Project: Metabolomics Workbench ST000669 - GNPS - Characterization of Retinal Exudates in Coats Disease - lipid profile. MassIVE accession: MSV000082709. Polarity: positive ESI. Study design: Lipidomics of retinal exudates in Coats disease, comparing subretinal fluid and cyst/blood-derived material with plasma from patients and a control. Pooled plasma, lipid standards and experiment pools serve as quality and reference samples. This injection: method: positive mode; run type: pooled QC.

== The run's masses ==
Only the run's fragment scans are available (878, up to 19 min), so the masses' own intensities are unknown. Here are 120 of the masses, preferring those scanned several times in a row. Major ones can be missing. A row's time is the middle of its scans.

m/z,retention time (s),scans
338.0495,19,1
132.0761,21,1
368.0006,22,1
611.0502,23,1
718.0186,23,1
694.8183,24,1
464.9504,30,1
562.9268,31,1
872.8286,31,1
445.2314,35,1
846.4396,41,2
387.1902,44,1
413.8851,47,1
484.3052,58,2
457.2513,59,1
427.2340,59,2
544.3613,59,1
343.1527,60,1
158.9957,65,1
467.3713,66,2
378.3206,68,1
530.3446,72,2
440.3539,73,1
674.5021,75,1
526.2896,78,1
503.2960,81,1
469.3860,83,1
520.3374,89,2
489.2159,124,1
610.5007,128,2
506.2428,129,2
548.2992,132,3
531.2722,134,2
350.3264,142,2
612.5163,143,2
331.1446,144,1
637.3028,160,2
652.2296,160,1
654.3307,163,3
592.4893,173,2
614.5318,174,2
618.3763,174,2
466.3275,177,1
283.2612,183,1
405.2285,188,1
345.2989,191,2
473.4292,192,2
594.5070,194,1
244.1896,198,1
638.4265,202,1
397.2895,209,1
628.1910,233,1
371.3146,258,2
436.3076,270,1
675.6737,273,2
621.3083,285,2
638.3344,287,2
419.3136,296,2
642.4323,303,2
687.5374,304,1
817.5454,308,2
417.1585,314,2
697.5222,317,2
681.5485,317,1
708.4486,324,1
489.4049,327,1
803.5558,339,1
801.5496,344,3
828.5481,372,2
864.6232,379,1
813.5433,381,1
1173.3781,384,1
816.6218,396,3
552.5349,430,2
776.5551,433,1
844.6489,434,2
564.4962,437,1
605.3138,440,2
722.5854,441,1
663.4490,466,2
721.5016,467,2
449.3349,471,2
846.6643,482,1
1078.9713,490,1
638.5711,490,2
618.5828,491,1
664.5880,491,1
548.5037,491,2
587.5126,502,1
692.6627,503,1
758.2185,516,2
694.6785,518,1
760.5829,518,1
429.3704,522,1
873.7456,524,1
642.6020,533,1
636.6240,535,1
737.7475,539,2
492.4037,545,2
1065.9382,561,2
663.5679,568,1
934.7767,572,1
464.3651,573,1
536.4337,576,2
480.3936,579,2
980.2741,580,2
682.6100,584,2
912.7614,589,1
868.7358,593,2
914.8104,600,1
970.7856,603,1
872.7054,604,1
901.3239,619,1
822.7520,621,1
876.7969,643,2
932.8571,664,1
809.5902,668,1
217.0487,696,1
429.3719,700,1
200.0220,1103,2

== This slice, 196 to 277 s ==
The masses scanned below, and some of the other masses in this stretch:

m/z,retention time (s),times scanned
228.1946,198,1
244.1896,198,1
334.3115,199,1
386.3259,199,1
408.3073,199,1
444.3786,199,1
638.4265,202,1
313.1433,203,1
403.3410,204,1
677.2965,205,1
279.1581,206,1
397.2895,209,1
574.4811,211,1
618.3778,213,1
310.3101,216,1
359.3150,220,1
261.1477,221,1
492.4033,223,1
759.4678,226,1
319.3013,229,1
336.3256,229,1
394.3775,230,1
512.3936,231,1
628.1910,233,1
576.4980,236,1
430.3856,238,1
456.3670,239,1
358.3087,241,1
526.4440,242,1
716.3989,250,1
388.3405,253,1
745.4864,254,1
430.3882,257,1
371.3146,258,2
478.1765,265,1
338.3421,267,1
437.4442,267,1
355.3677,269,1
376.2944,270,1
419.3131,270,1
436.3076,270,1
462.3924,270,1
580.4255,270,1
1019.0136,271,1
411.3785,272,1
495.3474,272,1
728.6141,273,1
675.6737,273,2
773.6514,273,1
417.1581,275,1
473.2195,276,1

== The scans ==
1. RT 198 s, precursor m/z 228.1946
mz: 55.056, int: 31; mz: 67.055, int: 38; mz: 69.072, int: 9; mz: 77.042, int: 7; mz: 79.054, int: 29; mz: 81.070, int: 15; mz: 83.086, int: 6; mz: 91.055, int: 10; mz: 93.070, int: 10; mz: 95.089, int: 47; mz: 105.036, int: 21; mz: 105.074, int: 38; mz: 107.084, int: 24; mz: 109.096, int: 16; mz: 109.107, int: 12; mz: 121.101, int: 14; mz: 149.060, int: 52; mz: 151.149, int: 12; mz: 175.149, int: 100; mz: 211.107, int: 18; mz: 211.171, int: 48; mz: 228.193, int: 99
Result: Small ions: 83.086 C6H11+, 81.070 C6H9+, 67.055 C5H7+. Formula: undetermined. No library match.

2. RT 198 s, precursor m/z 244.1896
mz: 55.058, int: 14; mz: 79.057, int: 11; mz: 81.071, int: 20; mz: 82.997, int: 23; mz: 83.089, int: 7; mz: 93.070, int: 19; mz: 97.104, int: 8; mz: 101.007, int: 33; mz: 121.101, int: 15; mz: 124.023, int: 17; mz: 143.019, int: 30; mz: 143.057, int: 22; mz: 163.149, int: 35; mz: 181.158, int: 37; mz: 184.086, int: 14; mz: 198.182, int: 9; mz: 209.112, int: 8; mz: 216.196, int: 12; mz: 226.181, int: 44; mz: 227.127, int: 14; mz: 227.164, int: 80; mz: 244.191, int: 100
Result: Composition C13H26NO3+; not identified further.

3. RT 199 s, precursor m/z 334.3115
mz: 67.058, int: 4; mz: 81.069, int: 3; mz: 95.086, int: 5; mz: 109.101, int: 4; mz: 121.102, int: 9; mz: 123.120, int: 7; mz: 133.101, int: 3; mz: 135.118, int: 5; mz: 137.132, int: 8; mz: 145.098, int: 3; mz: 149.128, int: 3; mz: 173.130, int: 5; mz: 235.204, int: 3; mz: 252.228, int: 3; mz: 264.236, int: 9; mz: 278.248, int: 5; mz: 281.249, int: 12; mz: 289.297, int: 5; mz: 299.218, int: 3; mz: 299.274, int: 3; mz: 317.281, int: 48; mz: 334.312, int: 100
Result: Best ion formula, uncertain: C22H40NO+. This scan alone may not settle the call. Estimated probability 0.78.
Fragment ions: 81.069 = C6H9+; 95.086 = C7H11+; 109.101 = C8H13+; 121.102 = C9H13+; 133.101 = C10H13+; 137.132 = C10H17+; 235.204 = C16H27O+ loss of C6H13N; 278.248 = C18H32NO+ loss of C4H8; 299.274 = C22H35+ loss of H2O + NH3; 317.281 = C22H37O+ loss of NH3; 334.312 = C22H40NO+ precursor

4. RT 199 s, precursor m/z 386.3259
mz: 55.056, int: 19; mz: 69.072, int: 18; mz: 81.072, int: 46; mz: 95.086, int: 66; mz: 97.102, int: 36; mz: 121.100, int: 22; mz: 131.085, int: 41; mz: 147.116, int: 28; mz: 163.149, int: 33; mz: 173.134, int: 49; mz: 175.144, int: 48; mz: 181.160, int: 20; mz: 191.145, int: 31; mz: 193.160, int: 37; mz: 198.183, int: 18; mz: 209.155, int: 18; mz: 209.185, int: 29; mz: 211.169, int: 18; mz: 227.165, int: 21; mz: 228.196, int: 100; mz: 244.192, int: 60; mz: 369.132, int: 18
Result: Best ion formula, uncertain: C22H44NO4+. This scan alone may not settle the call. Estimated probability 0.75.
Fragment ions: 95.086 = C7H11+; 97.102 = C7H13+; 121.100 = C9H13+; 131.085 = C10H11+; 147.116 = C11H15+; 163.149 = C12H19+; 181.160 = C12H21O+; 209.155 = C13H21O2+; 211.169 = C13H23O2+; 227.165 = C13H23O3+; 228.196 = C13H26NO2+; 244.192 = C13H26NO3+

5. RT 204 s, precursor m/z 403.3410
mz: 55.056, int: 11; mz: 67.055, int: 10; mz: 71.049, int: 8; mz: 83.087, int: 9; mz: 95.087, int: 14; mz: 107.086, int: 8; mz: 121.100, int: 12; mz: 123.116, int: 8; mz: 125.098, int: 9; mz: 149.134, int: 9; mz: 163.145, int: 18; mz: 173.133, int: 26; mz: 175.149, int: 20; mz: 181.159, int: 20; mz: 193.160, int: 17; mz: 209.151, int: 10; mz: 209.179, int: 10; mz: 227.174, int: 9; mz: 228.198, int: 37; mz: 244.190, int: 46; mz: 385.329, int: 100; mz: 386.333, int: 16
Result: Best ion formula, uncertain: C23H47O5+. Estimated probability 0.50.
Fragment ions: 67.055 = C5H7+; 71.049 = C4H7O+; 107.086 = C8H11+; 121.100 = C9H13+; 123.116 = C9H15+; 173.133 = C13H17+; 175.149 = C13H19+; 181.159 = C12H21O+; 193.160 = C13H21O+; 385.329 = C23H45O4+ loss of H2O
Chance of each structure for C23H46O5 [M+H]+: 8,11,14-trimethoxyicosanoic acid, CCCCCCC(CCC(CCC(CCCCCCC(=O)O)OC)OC)OC 0.15; [3-hydroxy-2,2-bis(hydroxymethyl)propyl] octadecanoate, CCCCCCCCCCCCCCCCCC(=O)OCC(CO)(CO)CO 0.07; 8,12,15-trimethoxyicosanoic acid, CCCCCC(CCC(CCCC(CCCCCCC(=O)O)OC)OC)OC 0.06; 8,12,14-trimethoxyicosanoic acid, CCCCCCC(CC(CCCC(CCCCCCC(=O)O)OC)OC)OC 0.06; 8,11,15-trimethoxyicosanoic acid, CCCCCC(CCCC(CCC(CCCCCCC(=O)O)OC)OC)OC 0.05; none of these 0.61

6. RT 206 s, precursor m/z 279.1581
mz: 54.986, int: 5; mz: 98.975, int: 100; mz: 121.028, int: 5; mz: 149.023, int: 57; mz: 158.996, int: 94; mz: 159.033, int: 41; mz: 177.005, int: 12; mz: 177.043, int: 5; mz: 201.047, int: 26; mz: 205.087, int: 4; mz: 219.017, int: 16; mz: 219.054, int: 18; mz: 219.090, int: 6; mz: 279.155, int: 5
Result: Likely calcium adduct ion: CaC10H27N2O4+. Estimated probability 0.73.

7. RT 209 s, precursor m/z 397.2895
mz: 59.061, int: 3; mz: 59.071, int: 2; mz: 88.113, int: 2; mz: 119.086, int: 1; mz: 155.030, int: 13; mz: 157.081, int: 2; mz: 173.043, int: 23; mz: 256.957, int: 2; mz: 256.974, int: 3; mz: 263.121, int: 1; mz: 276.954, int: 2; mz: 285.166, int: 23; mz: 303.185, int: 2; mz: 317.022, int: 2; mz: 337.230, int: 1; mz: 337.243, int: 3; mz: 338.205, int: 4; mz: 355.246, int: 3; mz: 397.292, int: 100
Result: Small ions: 88.113 C5H14N+, 59.061 C2H7N2+. Formula: undetermined. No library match.

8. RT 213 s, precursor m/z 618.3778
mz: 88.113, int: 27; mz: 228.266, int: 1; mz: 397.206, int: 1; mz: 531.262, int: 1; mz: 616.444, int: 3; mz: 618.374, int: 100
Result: Small ions: 88.113 C5H14N+. Tentative formulas, best first: C38H52NO6+ 0.09. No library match.

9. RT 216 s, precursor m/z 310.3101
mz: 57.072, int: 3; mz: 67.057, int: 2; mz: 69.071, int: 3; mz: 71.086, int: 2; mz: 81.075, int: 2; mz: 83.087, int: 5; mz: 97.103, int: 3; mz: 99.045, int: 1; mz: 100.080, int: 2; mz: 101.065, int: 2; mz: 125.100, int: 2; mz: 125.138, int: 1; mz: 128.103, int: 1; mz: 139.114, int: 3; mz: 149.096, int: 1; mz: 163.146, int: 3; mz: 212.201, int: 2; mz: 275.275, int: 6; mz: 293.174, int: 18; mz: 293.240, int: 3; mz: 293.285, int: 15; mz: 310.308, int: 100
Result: Composition C20H40NO+; not identified further.

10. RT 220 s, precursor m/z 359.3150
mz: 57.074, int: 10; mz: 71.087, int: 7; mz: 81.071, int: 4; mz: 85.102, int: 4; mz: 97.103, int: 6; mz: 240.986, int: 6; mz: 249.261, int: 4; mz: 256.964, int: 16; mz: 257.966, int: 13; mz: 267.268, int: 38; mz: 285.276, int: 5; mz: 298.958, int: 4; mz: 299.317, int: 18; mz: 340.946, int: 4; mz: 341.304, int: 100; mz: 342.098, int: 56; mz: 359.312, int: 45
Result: Tentatively the lipid MG 18:0 (C21H42O4, [M+H]+). This scan alone may not settle the call. Estimated probability 0.69.
Fragment ions: 81.071 = C6H9+; 85.102 = C6H13+; 267.268 = C18H35O+ loss of C3H8O3; 341.304 = C21H41O3+ loss of H2O; 359.312 = C21H43O4+ precursor

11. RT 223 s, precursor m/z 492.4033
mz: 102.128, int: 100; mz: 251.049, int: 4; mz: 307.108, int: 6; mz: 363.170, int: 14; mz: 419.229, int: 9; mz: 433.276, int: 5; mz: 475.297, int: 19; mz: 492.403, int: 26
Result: Small ions: 102.128 C6H16N+. Tentative formulas, best first: C30H54NO4+ 0.09. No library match.

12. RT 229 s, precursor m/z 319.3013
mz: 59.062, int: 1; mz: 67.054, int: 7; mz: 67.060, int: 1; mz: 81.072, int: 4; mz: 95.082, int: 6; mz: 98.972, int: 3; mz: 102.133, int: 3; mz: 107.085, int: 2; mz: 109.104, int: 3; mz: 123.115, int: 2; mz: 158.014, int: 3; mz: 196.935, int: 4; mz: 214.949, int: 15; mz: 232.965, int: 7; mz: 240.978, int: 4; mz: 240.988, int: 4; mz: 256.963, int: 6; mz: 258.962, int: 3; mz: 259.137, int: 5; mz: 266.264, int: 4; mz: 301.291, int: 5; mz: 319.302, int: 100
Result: Neutral losses: H2O to 301.291. Small ions: 107.085 C8H11+, 67.054 C5H7+. Formula: undetermined. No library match.

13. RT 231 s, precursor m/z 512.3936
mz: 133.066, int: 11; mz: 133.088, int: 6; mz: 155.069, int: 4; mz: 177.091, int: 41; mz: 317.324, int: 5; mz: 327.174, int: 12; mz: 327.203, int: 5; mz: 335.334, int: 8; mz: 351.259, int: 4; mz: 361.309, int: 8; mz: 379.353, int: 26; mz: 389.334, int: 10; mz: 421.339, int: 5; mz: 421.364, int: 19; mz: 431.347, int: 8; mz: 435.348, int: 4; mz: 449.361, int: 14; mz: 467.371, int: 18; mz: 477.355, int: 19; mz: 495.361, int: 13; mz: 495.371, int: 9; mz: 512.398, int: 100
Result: Ion C29H54NO6+, likely [M+NH4]+ of C29H50O6; structure open. This scan alone may not settle the call. Estimated probability 0.80.
Fragment ions: 155.069 = C8H11O3+; 177.091 = C11H13O2+; 361.309 = C24H41O2+; 421.364 = C27H49O3+ loss of C2H5NO3; 435.348 = C27H47O4+ loss of C2H7NO2; 449.361 = C28H49O4+ loss of CH5NO2; 467.371 = C28H51O5+ loss of CH3NO; 477.355 = C29H49O5+ loss of H2O + NH3; 495.371 = C29H51O6+ loss of NH3; 512.398 = C29H54NO6+ precursor

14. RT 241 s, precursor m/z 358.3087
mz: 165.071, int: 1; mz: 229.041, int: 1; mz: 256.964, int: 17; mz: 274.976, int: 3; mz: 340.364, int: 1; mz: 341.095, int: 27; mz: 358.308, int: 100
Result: Best ion formula, uncertain: C22H41NNaO+. This ion alone may not settle the call.

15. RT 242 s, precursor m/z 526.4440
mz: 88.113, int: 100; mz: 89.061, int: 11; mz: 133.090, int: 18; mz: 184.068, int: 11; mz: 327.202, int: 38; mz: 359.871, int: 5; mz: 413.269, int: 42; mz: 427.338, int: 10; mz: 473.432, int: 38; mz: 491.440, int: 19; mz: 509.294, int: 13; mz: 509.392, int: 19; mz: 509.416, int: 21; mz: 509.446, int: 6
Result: Small ions: 89.061 C4H9O2+, 88.113 C5H14N+. Formula: undetermined. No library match.

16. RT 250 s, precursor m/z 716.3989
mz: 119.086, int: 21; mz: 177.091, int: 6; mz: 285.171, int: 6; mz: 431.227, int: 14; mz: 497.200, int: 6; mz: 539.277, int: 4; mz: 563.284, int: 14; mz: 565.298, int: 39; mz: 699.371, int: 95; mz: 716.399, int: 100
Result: Neutral losses: NH3 to 699.371. Tentative formulas, best first: C39H58NO11+ 0.58. The first would be C39H54O11 as [M+NH4]+. Assuming C39H58NO11+: assigned product ions: 699.371 C39H55O11+, 565.298 C30H45O10+, 563.284 C30H43O10+, 497.200 C24H33O11+, 431.227 C21H35O9+, 285.171 C15H25O5+, 177.091 C11H13O2+, 119.086 C9H11+. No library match.

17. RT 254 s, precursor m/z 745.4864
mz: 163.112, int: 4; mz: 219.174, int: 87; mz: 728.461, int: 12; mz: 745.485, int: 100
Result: [M+NH4]+ of C44H61N3O6; best candidate, uncertain: CC(C)(C)c1cc(Cn2c(=O)n(Cc3cc(C(C)(C)C)c(O)c(C(C)(C)C)c3)c(=O)n(Cc3cc(C(C)(C)C)c(O)c(C(C)(C)C)c3)c2=O)ccc1O. Estimated probability 0.67. Class: Benzene and substituted derivatives.
Fragment ions: 163.112 = C11H15O+; 219.174 = C15H23O+; 728.461 = C44H62N3O6+ loss of NH3; 745.485 = C44H65N4O6+ precursor
Chance of each structure for C44H61N3O6 [M+NH4]+: CC(C)(C)c1cc(Cn2c(=O)n(Cc3cc(C(C)(C)C)c(O)c(C(C)(C)C)c3)c(=O)n(Cc3cc(C(C)(C)C)c(O)c(C(C)(C)C)c3)c2=O)ccc1O 0.67; none of these 0.33

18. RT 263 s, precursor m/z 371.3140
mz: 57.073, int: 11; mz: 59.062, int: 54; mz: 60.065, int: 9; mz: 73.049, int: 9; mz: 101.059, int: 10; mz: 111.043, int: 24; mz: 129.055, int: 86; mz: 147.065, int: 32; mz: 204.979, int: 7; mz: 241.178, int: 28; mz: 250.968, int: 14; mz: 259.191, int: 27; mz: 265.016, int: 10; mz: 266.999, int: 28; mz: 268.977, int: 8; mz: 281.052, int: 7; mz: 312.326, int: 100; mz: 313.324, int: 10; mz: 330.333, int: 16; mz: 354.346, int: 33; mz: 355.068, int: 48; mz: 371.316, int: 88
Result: Composition C22H43O4+; not identified further.

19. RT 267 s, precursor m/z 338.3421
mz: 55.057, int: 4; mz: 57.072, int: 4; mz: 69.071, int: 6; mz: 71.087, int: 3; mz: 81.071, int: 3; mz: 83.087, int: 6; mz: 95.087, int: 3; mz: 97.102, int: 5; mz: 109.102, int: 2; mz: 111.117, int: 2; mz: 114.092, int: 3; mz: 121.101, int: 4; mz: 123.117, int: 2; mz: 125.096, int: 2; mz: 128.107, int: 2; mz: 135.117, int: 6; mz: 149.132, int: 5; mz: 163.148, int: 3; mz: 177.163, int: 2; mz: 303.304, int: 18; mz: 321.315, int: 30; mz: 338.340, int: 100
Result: [M+H]+ of FA 22:1 amide, C22H43NO; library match, given at the level the spectrum supports.
Fragment ions: 81.071 = C6H9+; 83.087 = C6H11+; 95.087 = C7H11+; 97.102 = C7H13+; 109.102 = C8H13+; 111.117 = C8H15+; 114.092 = C6H12NO+; 121.101 = C9H13+; 123.117 = C9H15+; 125.096 = C8H13O+; 128.107 = C7H14NO+; 135.117 = C10H15+; 149.132 = C11H17+; 163.148 = C12H19+; 177.163 = C13H21+; 303.304 = C22H39+ loss of H2O + NH3; 321.315 = C22H41O+ loss of NH3; 338.340 = C22H44NO+ precursor

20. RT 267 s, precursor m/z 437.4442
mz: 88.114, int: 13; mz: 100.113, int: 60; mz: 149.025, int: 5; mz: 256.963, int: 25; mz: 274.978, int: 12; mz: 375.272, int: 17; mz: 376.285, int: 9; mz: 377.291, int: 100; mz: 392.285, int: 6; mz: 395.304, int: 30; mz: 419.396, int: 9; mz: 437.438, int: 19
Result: Ion C28H57N2O+, likely [M+H]+ of C28H56N2O; structure open.

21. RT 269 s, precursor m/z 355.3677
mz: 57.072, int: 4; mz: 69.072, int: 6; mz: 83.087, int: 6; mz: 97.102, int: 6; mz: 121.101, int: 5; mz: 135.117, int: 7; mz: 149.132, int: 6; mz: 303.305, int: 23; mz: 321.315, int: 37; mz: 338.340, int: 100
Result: Elutes with scan 19, and the two masses fit one molecule, C22H43NO, as [M+H]+ there and [M+NH4]+ here. The ion is then C22H47N2O+.
Fragment ions: 97.102 = C7H13+; 121.101 = C9H13+; 135.117 = C10H15+; 149.132 = C11H17+; 338.340 = C22H44NO+ loss of NH3

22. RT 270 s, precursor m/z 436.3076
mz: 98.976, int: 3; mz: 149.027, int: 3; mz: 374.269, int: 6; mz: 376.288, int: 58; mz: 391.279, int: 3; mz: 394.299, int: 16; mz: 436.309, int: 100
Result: Neutral losses: C2H2O to 394.299, C2H4O2 to 376.288. Tentative formulas, best first: C22H46NO5S+ 0.53. Assuming C22H46NO5S+: peaks explained: 394.299 C20H44NO4S+, 376.288 C20H42NO3S+, 374.269 C20H40NO3S+, 149.027 C5H9O3S+, 98.976 H3O4S+. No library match.

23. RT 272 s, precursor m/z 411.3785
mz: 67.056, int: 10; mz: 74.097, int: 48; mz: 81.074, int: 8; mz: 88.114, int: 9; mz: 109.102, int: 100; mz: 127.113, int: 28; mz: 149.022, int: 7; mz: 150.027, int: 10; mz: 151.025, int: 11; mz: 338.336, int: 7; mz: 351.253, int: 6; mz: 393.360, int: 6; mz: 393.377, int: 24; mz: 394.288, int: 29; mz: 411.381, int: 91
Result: Best ion formula, uncertain: C26H51O3+. This scan alone may not settle the call.

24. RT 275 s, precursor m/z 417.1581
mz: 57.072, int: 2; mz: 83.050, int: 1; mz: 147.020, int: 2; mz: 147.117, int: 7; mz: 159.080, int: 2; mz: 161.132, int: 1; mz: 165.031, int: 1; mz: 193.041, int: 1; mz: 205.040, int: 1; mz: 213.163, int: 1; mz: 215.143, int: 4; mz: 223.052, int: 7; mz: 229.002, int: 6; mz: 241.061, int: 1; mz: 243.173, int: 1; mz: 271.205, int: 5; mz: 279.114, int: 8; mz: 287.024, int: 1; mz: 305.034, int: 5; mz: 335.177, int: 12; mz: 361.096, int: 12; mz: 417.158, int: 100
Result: Ion C19H31O6P2+, likely [M+H]+ of C19H30O6P2; structure open. Estimated probability 0.87.
Fragment ions: 83.050 = C5H7O+; 147.020 = C5H8O3P+; 147.117 = C11H15+; 159.080 = C11H11O+; 161.132 = C12H17+; 213.163 = C16H21+; 215.143 = C15H19O+; 223.052 = C11H12O3P+; 229.002 = C5H11O6P2+; 243.173 = C17H23O+; 279.114 = C15H20O3P+; 287.024 = C11H13O5P2+; 305.034 = C11H15O6P2+; 335.177 = C19H28O3P+ loss of H3O3P; 361.096 = C15H23O6P2+ loss of C4H8; 417.158 = C19H31O6P2+ precursor
Chance of each structure for C19H30O6P2 [M+H]+: CC(C)(C)c1ccc(OP2OCC3(COP(O)OC3)CO2)c(C(C)(C)C)c1 0.49; none of these 0.51

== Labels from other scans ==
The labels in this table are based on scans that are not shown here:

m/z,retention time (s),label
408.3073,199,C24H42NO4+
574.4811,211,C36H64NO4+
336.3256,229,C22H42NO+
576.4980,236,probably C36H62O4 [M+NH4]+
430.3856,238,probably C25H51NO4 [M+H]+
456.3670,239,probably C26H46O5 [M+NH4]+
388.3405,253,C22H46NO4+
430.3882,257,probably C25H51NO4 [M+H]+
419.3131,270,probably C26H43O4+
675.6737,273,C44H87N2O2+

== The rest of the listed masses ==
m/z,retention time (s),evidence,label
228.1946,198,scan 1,unknown
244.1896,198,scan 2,probably C13H26NO3+
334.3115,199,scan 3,tentatively C22H40NO+
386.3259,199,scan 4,tentatively C22H44NO4+
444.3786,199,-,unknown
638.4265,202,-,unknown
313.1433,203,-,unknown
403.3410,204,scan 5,tentatively C23H47O5+
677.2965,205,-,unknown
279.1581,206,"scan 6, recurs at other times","probably a calcium adduct ion (perhaps background, or a peak's tail)"
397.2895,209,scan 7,unknown
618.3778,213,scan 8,unknown
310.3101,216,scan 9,probably C20H40NO+
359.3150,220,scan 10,"tentatively MG 18:0, C21H42O4 [M+H]+"
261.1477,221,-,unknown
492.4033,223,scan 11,unknown
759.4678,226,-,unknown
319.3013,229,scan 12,unknown
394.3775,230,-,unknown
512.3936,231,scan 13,probably C29H50O6 [M+NH4]+
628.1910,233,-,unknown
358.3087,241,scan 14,tentatively C22H41NNaO+
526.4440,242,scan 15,unknown
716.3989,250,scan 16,unknown
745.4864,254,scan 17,"tentatively CC(C)(C)c1cc(Cn2c(=O)n(Cc3cc(C(C)(C)C)c(O)c(C(C)(C)C)c3)c(=O)n(Cc3cc(C(C)(C)C)c(O)c(C(C)(C)C)c3)c2=O)ccc1O, C44H61N3O6 [M+NH4]+, usually a lab contaminant"
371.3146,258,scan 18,probably C22H43O4+
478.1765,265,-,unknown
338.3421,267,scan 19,"putatively FA 22:1 amide, C22H43NO [M+H]+, usually a lab contaminant"
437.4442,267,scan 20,probably C28H56N2O [M+H]+
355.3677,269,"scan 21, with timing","probably [M+NH4]+ of the molecule that gives 338.3421 (putatively FA 22:1 amide), usually a lab contaminant"
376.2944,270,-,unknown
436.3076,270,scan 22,unknown
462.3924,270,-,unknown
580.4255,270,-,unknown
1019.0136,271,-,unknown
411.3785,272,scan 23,tentatively C26H51O3+
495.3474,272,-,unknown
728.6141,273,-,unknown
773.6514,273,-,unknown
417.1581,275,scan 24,probably C19H30O6P2 [M+H]+
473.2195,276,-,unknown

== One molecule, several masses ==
- At 267 s, 2 masses probably come from one molecule, putatively FA 22:1 amide (C22H43NO), usually a lab contaminant: 338.3421 [M+H]+ and 355.3677 [M+NH4]+.